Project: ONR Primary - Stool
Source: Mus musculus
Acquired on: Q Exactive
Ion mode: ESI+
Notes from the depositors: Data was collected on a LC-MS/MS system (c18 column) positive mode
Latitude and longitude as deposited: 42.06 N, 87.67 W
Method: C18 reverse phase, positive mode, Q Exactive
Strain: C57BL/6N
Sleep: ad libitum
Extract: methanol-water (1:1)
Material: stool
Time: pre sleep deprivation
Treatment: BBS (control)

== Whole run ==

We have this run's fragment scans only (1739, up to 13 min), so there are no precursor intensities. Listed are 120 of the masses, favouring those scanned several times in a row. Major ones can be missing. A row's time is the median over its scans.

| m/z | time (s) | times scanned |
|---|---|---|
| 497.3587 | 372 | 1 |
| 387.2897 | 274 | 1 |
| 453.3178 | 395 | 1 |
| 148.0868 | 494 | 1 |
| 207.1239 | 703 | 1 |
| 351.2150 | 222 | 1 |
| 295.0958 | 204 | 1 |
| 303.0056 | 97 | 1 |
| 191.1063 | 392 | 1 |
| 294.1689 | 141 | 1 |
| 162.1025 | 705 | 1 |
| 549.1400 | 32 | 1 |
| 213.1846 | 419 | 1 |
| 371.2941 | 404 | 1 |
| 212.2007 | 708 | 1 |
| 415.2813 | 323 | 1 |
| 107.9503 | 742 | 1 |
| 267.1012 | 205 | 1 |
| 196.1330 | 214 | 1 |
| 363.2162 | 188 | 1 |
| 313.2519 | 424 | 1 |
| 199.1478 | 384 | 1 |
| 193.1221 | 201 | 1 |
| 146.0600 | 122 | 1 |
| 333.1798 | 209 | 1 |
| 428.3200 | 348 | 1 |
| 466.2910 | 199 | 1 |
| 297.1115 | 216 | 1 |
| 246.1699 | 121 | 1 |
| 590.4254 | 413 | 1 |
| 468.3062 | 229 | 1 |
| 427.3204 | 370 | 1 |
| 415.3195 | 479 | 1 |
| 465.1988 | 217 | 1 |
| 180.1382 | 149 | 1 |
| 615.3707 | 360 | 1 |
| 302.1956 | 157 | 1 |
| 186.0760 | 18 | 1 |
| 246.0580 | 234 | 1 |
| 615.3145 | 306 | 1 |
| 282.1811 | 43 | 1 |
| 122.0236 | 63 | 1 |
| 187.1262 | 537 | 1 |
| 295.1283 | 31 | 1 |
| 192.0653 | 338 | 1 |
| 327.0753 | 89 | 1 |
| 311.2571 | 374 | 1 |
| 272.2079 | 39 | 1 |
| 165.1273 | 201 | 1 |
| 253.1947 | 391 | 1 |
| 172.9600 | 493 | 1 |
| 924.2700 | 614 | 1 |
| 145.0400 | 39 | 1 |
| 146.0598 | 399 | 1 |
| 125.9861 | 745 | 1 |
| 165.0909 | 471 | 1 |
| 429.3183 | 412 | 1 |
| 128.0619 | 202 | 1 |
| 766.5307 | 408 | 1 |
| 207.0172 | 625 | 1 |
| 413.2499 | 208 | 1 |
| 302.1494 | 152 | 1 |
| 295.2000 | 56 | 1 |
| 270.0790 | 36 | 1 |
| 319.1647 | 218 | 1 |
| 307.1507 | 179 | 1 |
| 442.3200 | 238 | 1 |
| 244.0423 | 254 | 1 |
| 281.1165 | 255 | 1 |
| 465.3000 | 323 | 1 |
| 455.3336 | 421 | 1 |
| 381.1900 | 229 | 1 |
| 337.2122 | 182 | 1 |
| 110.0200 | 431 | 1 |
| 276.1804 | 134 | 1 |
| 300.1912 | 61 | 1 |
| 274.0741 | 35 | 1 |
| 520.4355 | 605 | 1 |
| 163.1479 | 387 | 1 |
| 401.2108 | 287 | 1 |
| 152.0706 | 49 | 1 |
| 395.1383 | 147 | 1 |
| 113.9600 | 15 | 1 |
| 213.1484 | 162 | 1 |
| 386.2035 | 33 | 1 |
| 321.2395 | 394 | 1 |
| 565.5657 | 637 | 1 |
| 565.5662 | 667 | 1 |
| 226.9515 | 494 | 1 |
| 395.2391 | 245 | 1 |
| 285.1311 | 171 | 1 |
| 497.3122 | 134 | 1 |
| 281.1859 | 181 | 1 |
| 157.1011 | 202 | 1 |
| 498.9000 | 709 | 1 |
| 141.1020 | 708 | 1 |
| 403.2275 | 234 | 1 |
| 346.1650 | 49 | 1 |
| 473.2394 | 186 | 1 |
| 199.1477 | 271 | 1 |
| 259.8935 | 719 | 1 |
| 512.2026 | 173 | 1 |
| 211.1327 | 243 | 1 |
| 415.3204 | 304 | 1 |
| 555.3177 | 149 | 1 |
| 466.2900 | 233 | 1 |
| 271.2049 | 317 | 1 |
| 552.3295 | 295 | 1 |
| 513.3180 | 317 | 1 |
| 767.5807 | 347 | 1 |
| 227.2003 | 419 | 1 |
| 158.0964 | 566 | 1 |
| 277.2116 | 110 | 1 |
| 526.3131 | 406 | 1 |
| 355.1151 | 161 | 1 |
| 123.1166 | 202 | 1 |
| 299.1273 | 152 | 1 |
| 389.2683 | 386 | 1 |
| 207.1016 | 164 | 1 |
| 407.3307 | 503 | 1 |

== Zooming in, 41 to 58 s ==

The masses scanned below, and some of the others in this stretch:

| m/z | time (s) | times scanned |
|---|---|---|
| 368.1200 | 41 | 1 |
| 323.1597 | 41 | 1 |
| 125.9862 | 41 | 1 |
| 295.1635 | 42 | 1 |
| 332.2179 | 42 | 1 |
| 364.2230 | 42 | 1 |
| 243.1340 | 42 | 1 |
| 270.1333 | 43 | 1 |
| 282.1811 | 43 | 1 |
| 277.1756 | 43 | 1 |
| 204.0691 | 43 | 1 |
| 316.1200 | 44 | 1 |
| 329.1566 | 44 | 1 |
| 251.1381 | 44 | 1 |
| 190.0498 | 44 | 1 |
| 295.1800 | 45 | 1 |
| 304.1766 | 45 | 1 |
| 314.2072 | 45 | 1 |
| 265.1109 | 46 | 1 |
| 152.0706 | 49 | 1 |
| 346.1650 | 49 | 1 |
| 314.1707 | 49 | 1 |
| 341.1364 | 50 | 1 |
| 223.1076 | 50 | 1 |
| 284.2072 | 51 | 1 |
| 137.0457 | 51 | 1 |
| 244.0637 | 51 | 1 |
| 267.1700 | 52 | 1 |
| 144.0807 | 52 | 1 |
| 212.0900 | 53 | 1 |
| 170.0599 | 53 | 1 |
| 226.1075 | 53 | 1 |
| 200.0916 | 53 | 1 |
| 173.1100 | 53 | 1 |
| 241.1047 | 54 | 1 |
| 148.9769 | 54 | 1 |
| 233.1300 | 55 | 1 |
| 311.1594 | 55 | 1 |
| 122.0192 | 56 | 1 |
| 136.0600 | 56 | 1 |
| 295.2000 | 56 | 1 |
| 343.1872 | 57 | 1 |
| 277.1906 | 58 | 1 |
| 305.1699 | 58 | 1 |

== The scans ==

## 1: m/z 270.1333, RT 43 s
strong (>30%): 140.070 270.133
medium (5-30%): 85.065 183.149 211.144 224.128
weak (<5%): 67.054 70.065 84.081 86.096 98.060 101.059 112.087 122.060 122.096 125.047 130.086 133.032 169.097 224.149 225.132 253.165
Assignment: Best ion formula, uncertain: C13H20NO5+. This scan alone may not settle the call.
Peak formulas, by exact mass:
270.133: C13H20NO5+ (precursor)
224.128: C12H18NO3+
140.070: C7H10NO2+
125.047: C6H7NO2+•
101.059: C5H9O2+
98.060: C5H8NO+
86.096: C5H12N+
85.065: C5H9O+
84.081: C5H10N+
70.065: C4H8N+
67.054: C5H7+

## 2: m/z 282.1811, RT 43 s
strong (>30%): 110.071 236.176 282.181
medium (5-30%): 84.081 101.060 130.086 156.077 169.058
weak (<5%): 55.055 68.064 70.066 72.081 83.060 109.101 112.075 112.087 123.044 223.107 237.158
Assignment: [M+H]+ of C14H23N3O3; probably 3-(1H-imidazol-5-yl)-2-(octanoylamino)propanoic acid, CCCCCCCC(=O)NC(Cc1cnc[nH]1)C(=O)O or a near isomer.
Candidates for C14H23N3O3 [M+H]+, with the chance of each:
3-(1H-imidazol-5-yl)-2-(octanoylamino)propanoic acid, CCCCCCCC(=O)NC(Cc1cnc[nH]1)C(=O)O, p=21%
not listed, p=79%
Peak formulas, by exact mass:
282.181: C14H24N3O3+ (precursor)
236.176: C13H22N3O+
223.107: C11H15N2O3+
156.077: C6H10N3O2+
130.086: C6H12NO2+
123.044: C7H7O2+
112.087: C5H10N3+
110.071: C5H8N3+
109.101: C8H13+
101.060: C5H9O2+
84.081: C5H10N+
83.060: C4H7N2+
72.081: C4H10N+
70.066: C4H8N+
55.055: C4H7+

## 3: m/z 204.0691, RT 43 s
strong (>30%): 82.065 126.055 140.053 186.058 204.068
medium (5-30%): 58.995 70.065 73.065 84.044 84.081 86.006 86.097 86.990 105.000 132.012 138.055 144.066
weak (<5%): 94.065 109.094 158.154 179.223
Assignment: Likely formula C8H13NO3S ([M+H]+, ion C8H14NO3S+). Likely class: Carboxylic acids and derivatives.
Peak formulas, by exact mass:
204.068: C8H14NO3S+ (precursor)
186.058: C8H12NO2S+
144.066: C6H10NO3+
140.053: C7H10NS+
138.055: C7H8NO2+
132.012: C4H6NO2S+
126.055: C6H8NO2+
105.000: C3H5O2S+
94.065: C6H8N+
86.990: C3H3OS+
86.097: C5H12N+
86.006: C3H4NS+
84.081: C5H10N+
84.044: C4H6NO+
82.065: C5H8N+
73.065: C4H9O+
70.065: C4H8N+
58.995: C2H3S+

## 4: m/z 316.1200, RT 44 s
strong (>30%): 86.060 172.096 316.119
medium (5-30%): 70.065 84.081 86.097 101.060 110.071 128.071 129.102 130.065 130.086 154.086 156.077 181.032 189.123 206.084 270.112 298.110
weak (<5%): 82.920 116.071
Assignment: Tentative formulas, best first: C14H22NO5S+ 0.19. Precursor loses H2O to 298.110. By mass alone: 154.086 C8H12NO2+, 130.086 C6H12NO2+, 130.065 C9H8N+, 128.071 C6H10NO2+, 116.071 C5H10NO2+, 110.071 C5H8N3+, 101.060 C5H9O2+, 86.097 C5H12N+, 86.060 C4H8NO+, 84.081 C5H10N+, 70.065 C4H8N+. Commonly read as 130.065 (indole methylene), 84.081 (lysine or pipecolate immonium), 70.065 (proline immonium), though other structures fit.

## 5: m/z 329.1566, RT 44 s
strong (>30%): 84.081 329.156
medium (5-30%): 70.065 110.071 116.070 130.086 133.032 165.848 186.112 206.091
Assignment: Tentative formulas, best first: C12H21N6O5+ 0.12. By mass alone: 130.086 C6H12NO2+, 116.070 C5H10NO2+, 110.071 C5H8N3+, 84.081 C5H10N+, 70.065 C4H8N+. Commonly read as 110.071 (histidine immonium), 84.081 (lysine or pipecolate immonium), 70.065 (proline immonium), though other structures fit.

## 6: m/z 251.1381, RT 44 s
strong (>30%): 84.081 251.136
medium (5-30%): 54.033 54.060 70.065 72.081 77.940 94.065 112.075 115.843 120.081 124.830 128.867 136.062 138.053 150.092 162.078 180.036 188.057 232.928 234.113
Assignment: By mass alone: 150.092 C9H12NO+, 120.081 C8H10N+, 112.075 C6H10NO+, 94.065 C6H8N+, 84.081 C5H10N+, 72.081 C4H10N+, 70.065 C4H8N+, 54.033 C3H4N+. Commonly read as 120.081 (phenylalanine immonium), 84.081 (lysine or pipecolate immonium), 70.065 (proline immonium), though other structures fit.

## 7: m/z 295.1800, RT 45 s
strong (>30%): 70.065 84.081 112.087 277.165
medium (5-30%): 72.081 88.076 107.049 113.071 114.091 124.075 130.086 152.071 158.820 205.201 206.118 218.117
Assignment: By mass alone: 130.086 C6H12NO2+, 114.091 C6H12NO+, 113.071 C5H9N2O+, 107.049 C7H7O+, 88.076 C4H10NO+, 84.081 C5H10N+, 72.081 C4H10N+, 70.065 C4H8N+. Commonly read as 84.081 (lysine or pipecolate immonium), 70.065 (proline immonium), though other structures fit.

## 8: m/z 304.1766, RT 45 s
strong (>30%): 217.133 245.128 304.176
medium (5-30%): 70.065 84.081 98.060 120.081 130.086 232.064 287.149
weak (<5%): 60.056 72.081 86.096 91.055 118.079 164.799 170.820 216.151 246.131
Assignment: [M+H]+ of C15H21N5O2; probably N=C(N)NCCCC1NC(=O)C(Cc2ccccc2)NC1=O or a near isomer. Likely class: Carboxylic acids and derivatives.
Peak formulas, by exact mass:
304.176: C15H22N5O2+ (precursor)
287.149: C15H19N4O2+
245.128: C14H17N2O2+
217.133: C13H17N2O+
130.086: C6H12NO2+
120.081: C8H10N+
98.060: C5H8NO+
91.055: C7H7+
86.096: C5H12N+
84.081: C5H10N+
72.081: C4H10N+
70.065: C4H8N+

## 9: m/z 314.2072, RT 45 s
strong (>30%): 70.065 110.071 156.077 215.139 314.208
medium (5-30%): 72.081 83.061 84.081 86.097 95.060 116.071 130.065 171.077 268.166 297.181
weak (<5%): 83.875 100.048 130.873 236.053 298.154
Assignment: Likely formula C15H27N3O4 ([M+H]+, ion C15H28N3O4+). This scan alone may not settle the call.
Peak formulas, by exact mass:
314.208: C15H28N3O4+ (precursor)
297.181: C15H25N2O4+
215.139: C10H19N2O3+
156.077: C6H10N3O2+
130.065: C9H8N+
116.071: C5H10NO2+
110.071: C5H8N3+
95.060: C5H7N2+
86.097: C5H12N+
84.081: C5H10N+
83.061: C4H7N2+
72.081: C4H10N+
70.065: C4H8N+

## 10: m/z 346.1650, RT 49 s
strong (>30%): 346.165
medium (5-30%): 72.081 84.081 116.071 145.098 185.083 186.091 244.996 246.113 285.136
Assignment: [M+H]+ of C19H23NO5; best candidate, uncertain: COc1cccc(OC)c1OCCNCC1COc2ccccc2O1. This scan alone may not settle the call.
Candidates for C19H23NO5 [M+H]+, with the chance of each:
COc1cccc(OC)c1OCCNCC1COc2ccccc2O1, p=53%
not listed, p=47%
Peak formulas, by exact mass:
346.165: C19H24NO5+ (precursor)
285.136: C17H19NO3+•
246.113: C14H16NO3+
186.091: C12H12NO+
185.083: C12H11NO+•
116.071: C5H10NO2+
84.081: C5H10N+
72.081: C4H10N+

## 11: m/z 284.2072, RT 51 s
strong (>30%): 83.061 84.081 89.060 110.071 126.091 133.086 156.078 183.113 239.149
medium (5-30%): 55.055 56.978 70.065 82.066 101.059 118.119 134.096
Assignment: Precursor loses C2H7N to 239.149. By mass alone: 110.071 C5H8N3+, 84.081 C5H10N+, 83.061 C4H7N2+, 82.066 C5H8N+, 70.065 C4H8N+, 55.055 C4H7+. Commonly read as 110.071 (histidine immonium), 84.081 (lysine or pipecolate immonium), 70.065 (proline immonium), though other structures fit.

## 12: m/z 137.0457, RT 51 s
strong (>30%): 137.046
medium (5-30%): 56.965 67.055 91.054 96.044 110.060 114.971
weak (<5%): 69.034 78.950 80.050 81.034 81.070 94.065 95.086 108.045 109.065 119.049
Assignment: Likely formula C5H4N4O ([M+H]+, ion C5H5N4O+).

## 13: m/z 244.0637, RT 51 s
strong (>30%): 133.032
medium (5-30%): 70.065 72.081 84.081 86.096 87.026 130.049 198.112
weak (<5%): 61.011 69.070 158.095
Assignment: Likely formula C10H13NO4S ([M+H]+, ion C10H14NO4S+). This scan alone may not settle the call.
Peak formulas, by exact mass:
133.032: C5H9O2S+
130.049: C5H8NO3+
87.026: C4H7S+
84.081: C5H10N+
72.081: C4H10N+
70.065: C4H8N+

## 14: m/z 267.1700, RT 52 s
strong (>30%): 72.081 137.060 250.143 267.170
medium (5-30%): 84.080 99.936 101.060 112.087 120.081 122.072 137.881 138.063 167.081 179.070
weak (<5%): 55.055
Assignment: [M+H]+ of C14H22N2O3, probably COc1cc(CCC(=O)NCCCCN)ccc1O. Likely class: Phenols.
Candidates for C14H22N2O3 [M+H]+, with the chance of each:
COc1cc(CCC(=O)NCCCCN)ccc1O, p=75%
not listed, p=25%
Peak formulas, by exact mass:
267.170: C14H23N2O3+ (precursor)
250.143: C14H20NO3+
179.070: C10H11O3+ from *C(=O)CCc1ccc(O)c(OC)c1
167.081: C8H11N2O2+
137.060: C8H9O2+ from *Cc1ccc(O)c(OC)c1
120.081: C8H10N+
101.060: C5H9O2+
84.080: C5H10N+
72.081: C4H10N+ from *CCCCN
55.055: C4H7+

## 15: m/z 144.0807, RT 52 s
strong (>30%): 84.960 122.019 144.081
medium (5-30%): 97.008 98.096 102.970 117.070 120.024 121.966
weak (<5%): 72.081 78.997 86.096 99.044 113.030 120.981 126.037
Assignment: Best ion formula, uncertain: C10H10N+. The call may need more than this one scan. Much of the strong signal is not assigned to this ion.

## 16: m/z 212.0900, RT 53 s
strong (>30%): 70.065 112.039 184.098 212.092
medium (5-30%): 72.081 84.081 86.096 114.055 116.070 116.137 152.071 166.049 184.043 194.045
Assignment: Likely formula C10H13NO4 ([M+H]+, ion C10H14NO4+).
Peak formulas, by exact mass:
212.092: C10H14NO4+ (precursor)
166.049: C8H8NO3+
152.071: C8H10NO2+
116.070: C5H10NO2+
114.055: C5H8NO2+
112.039: C5H6NO2+
84.081: C5H10N+
72.081: C4H10N+
70.065: C4H8N+

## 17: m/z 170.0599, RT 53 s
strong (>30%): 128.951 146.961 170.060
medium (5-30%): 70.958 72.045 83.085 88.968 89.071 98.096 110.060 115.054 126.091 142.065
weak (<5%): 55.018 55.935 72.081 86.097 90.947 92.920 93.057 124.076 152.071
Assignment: The ion is C11H8NO+.

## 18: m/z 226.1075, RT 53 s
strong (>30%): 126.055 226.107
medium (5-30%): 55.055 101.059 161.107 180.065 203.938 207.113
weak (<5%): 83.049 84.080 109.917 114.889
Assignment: Likely formula C11H15NO4 ([M+H]+, ion C11H16NO4+). This scan alone may not settle the call.
Candidates for C11H15NO4 [M+H]+, with the chance of each:
5-(3-hydroxy-2-methyl-4-oxo-1-pyridinyl)pentanoic acid, Cc1c(O)c(=O)ccn1CCCCC(=O)O, p=14%
not listed, p=86%
Peak formulas, by exact mass:
226.107: C11H16NO4+ (precursor)
180.065: C9H10NO3+
126.055: C6H8NO2+
101.059: C5H9O2+
84.080: C5H10N+
83.049: C5H7O+
55.055: C4H7+

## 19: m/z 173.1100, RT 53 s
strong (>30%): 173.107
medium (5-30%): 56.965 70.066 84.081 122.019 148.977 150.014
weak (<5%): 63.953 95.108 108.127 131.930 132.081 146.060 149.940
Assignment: By mass alone: 84.081 C5H10N+, 70.066 C4H8N+. Commonly read as 84.081 (lysine or pipecolate immonium), 70.066 (proline immonium), though other structures fit.

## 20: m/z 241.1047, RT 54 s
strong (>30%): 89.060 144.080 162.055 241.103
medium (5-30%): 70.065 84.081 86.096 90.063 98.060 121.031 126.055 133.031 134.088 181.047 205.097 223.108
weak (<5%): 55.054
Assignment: By mass alone: 144.080 C10H10N+, 98.060 C5H8NO+, 89.060 C4H9O2+, 86.096 C5H12N+, 84.081 C5H10N+, 70.065 C4H8N+, 55.054 C4H7+. Commonly read as 89.060 (polyethylene glycol unit), 86.096 (leucine or isoleucine immonium), 84.081 (lysine or pipecolate immonium), though other structures fit.

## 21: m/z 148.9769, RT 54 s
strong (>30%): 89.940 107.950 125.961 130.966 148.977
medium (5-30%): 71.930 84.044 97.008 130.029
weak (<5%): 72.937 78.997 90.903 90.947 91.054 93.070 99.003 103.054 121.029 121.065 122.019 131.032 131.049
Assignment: Likely inorganic or metal-containing ion.

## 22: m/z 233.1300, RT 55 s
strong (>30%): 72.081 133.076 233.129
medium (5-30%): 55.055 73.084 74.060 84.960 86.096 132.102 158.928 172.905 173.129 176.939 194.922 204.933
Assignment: Best ion formula, uncertain: C13H17N2O2+.
Peak formulas, by exact mass:
233.129: C13H17N2O2+ (precursor)
133.076: C8H9N2+
86.096: C5H12N+
74.060: C3H8NO+
72.081: C4H10N+
55.055: C4H7+

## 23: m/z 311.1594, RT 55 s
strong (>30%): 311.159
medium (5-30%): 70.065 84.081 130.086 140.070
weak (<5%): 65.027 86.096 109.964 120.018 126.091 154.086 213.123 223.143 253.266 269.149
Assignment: Best ion formula, uncertain: C15H23N2O5+.
Peak formulas, by exact mass:
311.159: C15H23N2O5+ (precursor)
269.149: C13H21N2O4+
223.143: C12H19N2O2+
213.123: C10H17N2O3+
154.086: C8H12NO2+
140.070: C7H10NO2+
130.086: C6H12NO2+
126.091: C7H12NO+
86.096: C5H12N+
84.081: C5H10N+
70.065: C4H8N+

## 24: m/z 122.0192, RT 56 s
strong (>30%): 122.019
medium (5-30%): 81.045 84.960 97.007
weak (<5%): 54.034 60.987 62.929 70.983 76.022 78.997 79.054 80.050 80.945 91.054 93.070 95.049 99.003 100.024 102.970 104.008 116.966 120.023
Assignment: No confident match or formula.

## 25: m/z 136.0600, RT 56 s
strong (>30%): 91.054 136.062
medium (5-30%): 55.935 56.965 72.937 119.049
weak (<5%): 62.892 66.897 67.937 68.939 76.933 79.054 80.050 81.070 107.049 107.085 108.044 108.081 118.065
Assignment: Not annotated.

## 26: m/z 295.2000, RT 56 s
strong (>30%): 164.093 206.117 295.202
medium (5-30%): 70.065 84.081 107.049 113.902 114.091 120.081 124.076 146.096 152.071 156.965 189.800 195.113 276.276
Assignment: Likely formula C16H26N2O3 ([M+H]+, ion C16H27N2O3+).
Peak formulas, by exact mass:
295.202: C16H27N2O3+ (precursor)
206.117: C12H16NO2+
195.113: C10H15N2O2+
152.071: C8H10NO2+
146.096: C10H12N+
124.076: C7H10NO+
120.081: C8H10N+
114.091: C6H12NO+
107.049: C7H7O+
84.081: C5H10N+
70.065: C4H8N+

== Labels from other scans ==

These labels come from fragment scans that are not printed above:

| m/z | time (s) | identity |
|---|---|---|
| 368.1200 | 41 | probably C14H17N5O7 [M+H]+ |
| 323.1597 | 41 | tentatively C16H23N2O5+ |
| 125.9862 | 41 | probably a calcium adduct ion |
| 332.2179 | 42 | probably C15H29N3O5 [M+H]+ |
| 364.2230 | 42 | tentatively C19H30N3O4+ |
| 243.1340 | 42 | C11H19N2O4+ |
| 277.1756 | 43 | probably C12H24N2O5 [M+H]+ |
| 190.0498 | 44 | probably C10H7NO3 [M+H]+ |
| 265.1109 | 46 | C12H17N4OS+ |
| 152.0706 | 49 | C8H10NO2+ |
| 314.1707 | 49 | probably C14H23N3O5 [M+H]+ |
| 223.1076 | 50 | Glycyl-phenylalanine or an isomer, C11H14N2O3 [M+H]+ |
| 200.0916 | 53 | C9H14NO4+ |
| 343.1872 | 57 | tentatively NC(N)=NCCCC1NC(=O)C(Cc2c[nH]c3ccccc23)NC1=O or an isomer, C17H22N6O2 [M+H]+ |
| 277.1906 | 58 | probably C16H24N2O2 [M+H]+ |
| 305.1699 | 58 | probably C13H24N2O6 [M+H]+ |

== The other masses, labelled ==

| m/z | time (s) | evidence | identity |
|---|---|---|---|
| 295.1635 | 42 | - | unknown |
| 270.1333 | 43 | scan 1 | tentatively C13H20NO5+ |
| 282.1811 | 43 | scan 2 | likely 3-(1H-imidazol-5-yl)-2-(octanoylamino)propanoic acid or an isomer, C14H23N3O3 [M+H]+ |
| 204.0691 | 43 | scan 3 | probably C8H13NO3S [M+H]+ |
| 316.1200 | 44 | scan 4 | unknown |
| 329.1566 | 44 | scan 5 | unknown |
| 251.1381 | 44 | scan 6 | unknown |
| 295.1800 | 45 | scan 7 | unknown |
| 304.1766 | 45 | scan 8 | likely N=C(N)NCCCC1NC(=O)C(Cc2ccccc2)NC1=O or an isomer, C15H21N5O2 [M+H]+ |
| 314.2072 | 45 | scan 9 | probably C15H27N3O4 [M+H]+ |
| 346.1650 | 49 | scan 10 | tentatively COc1cccc(OC)c1OCCNCC1COc2ccccc2O1, C19H23NO5 [M+H]+ |
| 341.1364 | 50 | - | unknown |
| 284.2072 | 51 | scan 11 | unknown |
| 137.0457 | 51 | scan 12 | probably C5H4N4O [M+H]+ |
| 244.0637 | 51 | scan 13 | probably C10H13NO4S [M+H]+ |
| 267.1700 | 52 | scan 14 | likely COc1cc(CCC(=O)NCCCCN)ccc1O, C14H22N2O3 [M+H]+ |
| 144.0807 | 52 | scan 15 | tentatively C10H10N+ (the spectrum may be mixed) |
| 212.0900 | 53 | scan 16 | probably C10H13NO4 [M+H]+ |
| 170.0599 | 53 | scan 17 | probably C11H8NO+ |
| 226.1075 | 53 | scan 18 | probably C11H15NO4 [M+H]+ |
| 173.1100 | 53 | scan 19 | unknown |
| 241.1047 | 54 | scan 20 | unknown |
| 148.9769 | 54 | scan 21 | probably an inorganic or metal-containing ion |
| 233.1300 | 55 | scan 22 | tentatively C13H17N2O2+ |
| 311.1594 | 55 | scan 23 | tentatively C15H23N2O5+ |
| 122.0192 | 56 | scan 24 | unknown |
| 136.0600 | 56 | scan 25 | unknown |
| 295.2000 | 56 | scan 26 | probably C16H26N2O3 [M+H]+ |